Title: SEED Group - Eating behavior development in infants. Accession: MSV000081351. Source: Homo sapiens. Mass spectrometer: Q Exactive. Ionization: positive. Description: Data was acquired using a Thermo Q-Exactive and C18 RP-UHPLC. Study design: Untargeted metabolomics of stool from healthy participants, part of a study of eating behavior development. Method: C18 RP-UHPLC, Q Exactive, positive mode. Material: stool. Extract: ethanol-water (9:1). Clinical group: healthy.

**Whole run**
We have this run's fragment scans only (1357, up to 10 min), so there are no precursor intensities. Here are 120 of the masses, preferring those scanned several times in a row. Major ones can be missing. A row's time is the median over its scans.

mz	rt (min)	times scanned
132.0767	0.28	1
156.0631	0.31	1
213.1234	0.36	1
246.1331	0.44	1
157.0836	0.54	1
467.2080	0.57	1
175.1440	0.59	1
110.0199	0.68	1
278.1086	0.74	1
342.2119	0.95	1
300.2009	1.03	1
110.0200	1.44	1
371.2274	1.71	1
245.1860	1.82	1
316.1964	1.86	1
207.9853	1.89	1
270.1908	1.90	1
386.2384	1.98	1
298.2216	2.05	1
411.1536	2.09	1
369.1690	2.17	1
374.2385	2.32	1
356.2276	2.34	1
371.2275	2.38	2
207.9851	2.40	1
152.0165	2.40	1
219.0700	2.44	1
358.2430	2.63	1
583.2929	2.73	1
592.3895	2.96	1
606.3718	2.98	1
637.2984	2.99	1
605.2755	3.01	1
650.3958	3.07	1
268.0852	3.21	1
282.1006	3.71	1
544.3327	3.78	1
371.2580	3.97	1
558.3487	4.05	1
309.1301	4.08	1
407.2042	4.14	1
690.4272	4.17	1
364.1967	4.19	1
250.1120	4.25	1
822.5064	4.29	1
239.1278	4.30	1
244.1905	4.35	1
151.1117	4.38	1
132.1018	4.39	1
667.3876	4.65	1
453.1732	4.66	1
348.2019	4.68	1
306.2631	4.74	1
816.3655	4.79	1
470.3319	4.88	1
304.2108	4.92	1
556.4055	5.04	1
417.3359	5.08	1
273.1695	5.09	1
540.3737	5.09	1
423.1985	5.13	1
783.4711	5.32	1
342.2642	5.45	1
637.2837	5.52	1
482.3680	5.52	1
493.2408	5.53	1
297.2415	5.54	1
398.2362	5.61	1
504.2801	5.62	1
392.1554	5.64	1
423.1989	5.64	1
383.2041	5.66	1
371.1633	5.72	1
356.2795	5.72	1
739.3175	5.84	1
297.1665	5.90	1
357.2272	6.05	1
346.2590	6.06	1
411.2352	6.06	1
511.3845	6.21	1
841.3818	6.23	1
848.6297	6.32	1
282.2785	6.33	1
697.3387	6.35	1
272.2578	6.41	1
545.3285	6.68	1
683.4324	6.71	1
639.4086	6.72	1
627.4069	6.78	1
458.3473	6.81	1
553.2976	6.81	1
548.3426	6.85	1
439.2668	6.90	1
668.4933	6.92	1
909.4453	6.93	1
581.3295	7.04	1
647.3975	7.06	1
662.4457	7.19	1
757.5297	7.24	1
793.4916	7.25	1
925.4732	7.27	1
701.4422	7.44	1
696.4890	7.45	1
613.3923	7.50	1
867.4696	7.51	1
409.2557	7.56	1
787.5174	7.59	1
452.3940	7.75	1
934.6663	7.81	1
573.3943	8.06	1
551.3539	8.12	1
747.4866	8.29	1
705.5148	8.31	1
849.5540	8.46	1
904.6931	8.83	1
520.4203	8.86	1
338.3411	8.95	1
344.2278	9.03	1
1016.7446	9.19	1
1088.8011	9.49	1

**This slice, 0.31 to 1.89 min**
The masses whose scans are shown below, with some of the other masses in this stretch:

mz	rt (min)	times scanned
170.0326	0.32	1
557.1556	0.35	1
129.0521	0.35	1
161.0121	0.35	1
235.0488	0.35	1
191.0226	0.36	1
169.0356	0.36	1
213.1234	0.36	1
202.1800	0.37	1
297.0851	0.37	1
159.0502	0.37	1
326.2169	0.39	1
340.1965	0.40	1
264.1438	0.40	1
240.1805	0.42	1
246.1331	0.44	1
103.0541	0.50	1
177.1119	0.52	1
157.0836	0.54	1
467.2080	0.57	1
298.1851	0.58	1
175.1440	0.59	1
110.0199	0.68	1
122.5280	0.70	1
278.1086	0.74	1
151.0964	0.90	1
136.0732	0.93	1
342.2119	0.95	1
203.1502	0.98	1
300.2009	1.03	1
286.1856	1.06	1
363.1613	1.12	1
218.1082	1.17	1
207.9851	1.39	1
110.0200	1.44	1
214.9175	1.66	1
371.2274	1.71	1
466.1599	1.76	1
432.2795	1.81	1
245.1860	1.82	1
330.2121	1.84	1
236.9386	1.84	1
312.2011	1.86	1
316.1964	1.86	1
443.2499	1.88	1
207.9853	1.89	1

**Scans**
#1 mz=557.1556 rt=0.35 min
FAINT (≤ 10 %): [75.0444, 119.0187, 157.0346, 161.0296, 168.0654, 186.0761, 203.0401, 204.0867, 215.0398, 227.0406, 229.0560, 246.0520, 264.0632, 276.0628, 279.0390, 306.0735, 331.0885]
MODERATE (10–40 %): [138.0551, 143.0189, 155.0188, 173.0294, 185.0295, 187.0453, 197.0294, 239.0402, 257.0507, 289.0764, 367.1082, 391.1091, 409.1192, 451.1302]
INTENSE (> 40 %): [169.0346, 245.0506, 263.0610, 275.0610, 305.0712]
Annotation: Small ions: 168.0654 C8H10NO3+, 138.0551 C7H8NO2+, 75.0444 C3H7O2+.

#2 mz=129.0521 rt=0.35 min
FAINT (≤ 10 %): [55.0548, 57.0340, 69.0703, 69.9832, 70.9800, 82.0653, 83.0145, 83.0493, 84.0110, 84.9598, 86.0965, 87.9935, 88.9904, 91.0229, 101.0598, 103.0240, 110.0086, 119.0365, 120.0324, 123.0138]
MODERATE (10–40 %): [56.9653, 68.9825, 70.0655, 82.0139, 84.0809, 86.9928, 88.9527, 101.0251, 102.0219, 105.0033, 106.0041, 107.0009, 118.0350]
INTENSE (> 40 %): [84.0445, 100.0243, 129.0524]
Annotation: Small ions: 84.0445 C4H6NO+, 57.0340 C3H5O+. Commonly read as 84.0445 (glutamate or glutamine fragment), though other structures fit.

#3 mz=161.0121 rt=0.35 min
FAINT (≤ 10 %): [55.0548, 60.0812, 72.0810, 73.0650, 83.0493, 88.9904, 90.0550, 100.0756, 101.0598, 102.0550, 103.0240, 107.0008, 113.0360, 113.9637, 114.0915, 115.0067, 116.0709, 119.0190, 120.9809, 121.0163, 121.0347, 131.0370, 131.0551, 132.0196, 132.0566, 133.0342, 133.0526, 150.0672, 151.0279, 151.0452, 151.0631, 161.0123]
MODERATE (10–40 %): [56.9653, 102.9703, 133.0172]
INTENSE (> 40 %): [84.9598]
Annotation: Likely calcium adduct ion: CaC4H9O4+. Estimated probability 0.79.

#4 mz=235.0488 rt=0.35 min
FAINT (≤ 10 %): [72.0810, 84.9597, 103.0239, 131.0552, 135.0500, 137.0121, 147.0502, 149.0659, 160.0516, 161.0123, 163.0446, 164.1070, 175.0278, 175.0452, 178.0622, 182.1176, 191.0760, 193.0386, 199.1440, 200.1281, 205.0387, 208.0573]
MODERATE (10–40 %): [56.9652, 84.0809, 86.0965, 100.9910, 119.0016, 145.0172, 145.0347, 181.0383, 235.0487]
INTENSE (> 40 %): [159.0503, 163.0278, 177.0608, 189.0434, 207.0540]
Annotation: Reads as metal adduct ion. Estimated probability 0.90.

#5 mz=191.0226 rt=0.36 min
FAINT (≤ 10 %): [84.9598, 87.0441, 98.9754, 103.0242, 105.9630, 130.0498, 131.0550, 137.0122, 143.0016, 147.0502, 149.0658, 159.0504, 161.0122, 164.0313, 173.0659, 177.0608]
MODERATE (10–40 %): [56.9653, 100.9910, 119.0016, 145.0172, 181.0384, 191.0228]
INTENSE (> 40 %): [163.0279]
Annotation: Likely calcium adduct ion: CaC5H11O5+. Estimated probability 0.94.

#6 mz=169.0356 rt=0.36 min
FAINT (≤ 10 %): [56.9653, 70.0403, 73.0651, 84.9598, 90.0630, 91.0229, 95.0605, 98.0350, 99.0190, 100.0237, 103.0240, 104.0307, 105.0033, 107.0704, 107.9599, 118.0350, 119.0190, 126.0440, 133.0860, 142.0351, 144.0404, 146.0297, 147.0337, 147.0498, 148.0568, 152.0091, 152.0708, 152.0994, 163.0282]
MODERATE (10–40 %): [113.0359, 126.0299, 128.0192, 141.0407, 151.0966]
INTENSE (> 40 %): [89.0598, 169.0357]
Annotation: The ion is C5H5N4O3+.

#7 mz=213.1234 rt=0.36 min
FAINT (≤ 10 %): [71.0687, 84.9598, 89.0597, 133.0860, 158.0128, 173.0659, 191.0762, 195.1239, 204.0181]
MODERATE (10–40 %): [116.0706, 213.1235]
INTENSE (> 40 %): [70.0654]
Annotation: [M+H]+ of C10H16N2O3; probably Pro-Pro, O=C(O)C1CCCN1C(=O)C1CCCN1 or a near isomer. Estimated probability 0.74. Likely class: Carboxylic acids and derivatives.

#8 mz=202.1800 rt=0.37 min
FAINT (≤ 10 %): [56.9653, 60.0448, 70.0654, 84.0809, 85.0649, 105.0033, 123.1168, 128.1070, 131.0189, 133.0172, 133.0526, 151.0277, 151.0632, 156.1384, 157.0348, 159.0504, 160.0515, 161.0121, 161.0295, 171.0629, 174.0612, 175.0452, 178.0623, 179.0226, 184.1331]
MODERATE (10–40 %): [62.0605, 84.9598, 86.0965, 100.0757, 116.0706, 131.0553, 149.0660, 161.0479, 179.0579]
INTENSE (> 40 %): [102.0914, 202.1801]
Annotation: Ion C11H24NO2+, likely [M+H]+ of C11H23NO2; structure open. Estimated probability 0.81.
Candidates for C11H23NO2 [M+H]+, with the chance of each:
- 4-Hydroxy-1-(2-hydroxyethyl)-2,2,6,6-tetramethylpiperidine, CC1(C)CC(O)CC(C)(C)N1CCO, p=10%
- not listed, p=90%

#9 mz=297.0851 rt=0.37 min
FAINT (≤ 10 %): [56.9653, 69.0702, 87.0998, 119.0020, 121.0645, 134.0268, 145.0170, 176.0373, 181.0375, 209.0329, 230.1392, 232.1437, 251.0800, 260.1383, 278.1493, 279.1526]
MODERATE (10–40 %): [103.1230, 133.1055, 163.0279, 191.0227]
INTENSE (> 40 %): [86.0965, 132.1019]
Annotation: Small ions: 132.1019 C6H14NO2+, 103.1230 C5H15N2+, 86.0965 C5H12N+. Commonly read as 86.0965 (leucine or isoleucine immonium), though other structures fit.

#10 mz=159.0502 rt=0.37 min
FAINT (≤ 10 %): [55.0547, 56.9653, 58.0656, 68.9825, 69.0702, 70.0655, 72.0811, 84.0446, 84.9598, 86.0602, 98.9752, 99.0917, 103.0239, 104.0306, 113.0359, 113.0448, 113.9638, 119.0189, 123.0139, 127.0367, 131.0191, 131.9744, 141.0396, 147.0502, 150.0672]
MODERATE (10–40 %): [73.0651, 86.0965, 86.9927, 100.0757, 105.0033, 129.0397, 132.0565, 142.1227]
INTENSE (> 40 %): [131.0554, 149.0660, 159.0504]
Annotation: Mass differences fit CO to 131.0554, CH2O to 129.0397.

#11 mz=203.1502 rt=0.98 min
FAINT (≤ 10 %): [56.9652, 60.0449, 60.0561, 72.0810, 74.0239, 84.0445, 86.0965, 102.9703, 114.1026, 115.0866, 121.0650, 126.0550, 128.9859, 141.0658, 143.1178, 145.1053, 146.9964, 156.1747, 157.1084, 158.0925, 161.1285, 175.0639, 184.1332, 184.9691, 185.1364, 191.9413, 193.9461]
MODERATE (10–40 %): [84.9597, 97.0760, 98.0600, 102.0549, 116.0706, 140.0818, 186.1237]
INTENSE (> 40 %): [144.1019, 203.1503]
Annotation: Ion C8H19N4O2+, likely [M+H]+ of C8H18N4O2; structure open. Estimated probability 0.82.

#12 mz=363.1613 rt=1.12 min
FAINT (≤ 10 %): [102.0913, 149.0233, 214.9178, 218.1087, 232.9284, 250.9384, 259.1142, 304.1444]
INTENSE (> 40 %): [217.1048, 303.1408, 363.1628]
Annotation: Ion C14H28NaO9+, likely [M+Na]+ of C14H28O9; structure open. Estimated probability 0.90.
Candidates for C14H28O9 [M+Na]+, with the chance of each:
- CC1OC(OCCOCCOCCOCCO)C(O)C(O)C1O (in silico), p=14%
- not listed, p=86%

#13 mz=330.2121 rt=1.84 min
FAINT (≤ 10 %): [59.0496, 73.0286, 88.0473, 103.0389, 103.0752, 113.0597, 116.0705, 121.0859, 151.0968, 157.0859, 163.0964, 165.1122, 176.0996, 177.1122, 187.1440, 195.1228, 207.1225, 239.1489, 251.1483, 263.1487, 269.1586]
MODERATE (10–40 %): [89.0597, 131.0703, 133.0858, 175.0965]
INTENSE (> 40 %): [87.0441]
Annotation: Ion C13H32NO8+, likely [M+NH4]+ of C13H28O8; structure open. Estimated probability 0.81. Likely class: Organooxygen compounds.
Candidates for C13H28O8 [M+NH4]+, with the chance of each:
- OCCOCCOCCOCCOCCOCC(O)CO, p=6%
- COC(O)COCCOCCOCCOCCOCCO, p=5%
- not listed, p=89%

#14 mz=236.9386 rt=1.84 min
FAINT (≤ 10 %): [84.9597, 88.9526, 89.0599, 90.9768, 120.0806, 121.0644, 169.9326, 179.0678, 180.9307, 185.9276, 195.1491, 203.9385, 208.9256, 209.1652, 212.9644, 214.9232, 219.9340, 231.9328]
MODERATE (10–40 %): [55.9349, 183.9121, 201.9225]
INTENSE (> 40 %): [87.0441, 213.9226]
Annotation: Reads as inorganic or metal-containing ion. Estimated probability 0.80.

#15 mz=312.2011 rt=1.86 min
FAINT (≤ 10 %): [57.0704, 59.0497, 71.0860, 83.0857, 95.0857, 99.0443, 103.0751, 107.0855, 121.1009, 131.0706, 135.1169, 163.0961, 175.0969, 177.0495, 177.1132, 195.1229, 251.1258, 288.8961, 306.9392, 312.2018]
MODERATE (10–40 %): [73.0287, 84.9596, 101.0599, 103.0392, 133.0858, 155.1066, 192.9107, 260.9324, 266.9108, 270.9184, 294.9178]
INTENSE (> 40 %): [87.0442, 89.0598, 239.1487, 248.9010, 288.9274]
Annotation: Ion C13H30NO7+, likely [M+NH4]+ of C13H26O7; structure open. This scan alone may not settle the call. Estimated probability 0.92.
Candidates for C13H26O7 [M+NH4]+, with the chance of each:
- CC(=O)COCCOCCOCCOCCOCCO, p=21%
- not listed, p=79%

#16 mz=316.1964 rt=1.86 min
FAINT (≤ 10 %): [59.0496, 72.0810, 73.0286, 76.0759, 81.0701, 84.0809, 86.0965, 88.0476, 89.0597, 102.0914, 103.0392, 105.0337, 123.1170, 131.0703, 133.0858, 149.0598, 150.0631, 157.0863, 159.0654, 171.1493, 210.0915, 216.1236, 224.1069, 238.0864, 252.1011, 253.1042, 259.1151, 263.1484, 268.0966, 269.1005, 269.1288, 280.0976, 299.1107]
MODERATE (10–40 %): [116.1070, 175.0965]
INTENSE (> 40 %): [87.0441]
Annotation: Tentative composition C12H30NO8+. Another ion of the same compound would help confirm this. Estimated probability 0.72.

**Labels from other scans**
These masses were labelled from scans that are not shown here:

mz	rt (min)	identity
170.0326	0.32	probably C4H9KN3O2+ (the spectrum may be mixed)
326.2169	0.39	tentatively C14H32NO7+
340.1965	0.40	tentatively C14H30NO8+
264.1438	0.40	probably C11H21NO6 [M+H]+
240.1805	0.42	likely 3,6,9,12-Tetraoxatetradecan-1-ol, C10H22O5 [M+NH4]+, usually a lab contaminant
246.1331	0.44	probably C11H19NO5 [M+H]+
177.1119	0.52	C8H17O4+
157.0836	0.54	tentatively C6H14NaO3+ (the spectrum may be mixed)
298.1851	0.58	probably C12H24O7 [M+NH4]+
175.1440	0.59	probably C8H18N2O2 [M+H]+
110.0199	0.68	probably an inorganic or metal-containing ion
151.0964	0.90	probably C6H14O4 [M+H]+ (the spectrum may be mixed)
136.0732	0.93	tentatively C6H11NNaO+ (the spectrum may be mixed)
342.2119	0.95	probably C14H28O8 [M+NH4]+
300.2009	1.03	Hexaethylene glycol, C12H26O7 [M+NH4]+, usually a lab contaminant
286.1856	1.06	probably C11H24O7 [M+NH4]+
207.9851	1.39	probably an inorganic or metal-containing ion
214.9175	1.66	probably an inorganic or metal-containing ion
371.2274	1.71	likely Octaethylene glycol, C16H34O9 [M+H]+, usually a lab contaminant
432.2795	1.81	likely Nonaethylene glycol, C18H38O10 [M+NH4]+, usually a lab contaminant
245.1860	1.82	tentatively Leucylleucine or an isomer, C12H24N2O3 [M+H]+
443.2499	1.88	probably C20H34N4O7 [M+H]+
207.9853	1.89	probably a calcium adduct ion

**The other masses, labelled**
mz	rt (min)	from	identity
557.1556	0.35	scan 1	not assigned
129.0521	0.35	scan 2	not assigned
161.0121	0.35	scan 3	probably a calcium adduct ion
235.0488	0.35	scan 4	probably a metal adduct ion
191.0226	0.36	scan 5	probably a calcium adduct ion
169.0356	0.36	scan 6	probably C5H5N4O3+
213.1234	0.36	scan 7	likely Pro-Pro or an isomer, C10H16N2O3 [M+H]+
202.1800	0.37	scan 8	probably C11H23NO2 [M+H]+
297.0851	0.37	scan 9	not assigned
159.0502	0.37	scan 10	not assigned
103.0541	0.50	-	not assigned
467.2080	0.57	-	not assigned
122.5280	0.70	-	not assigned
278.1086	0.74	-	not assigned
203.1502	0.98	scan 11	probably C8H18N4O2 [M+H]+
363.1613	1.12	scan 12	probably C14H28O9 [M+Na]+
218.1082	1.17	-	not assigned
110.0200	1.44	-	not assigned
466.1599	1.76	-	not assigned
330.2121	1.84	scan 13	probably C13H28O8 [M+NH4]+
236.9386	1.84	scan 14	probably an inorganic or metal-containing ion
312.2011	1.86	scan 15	probably C13H26O7 [M+NH4]+
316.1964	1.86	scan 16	tentatively C12H30NO8+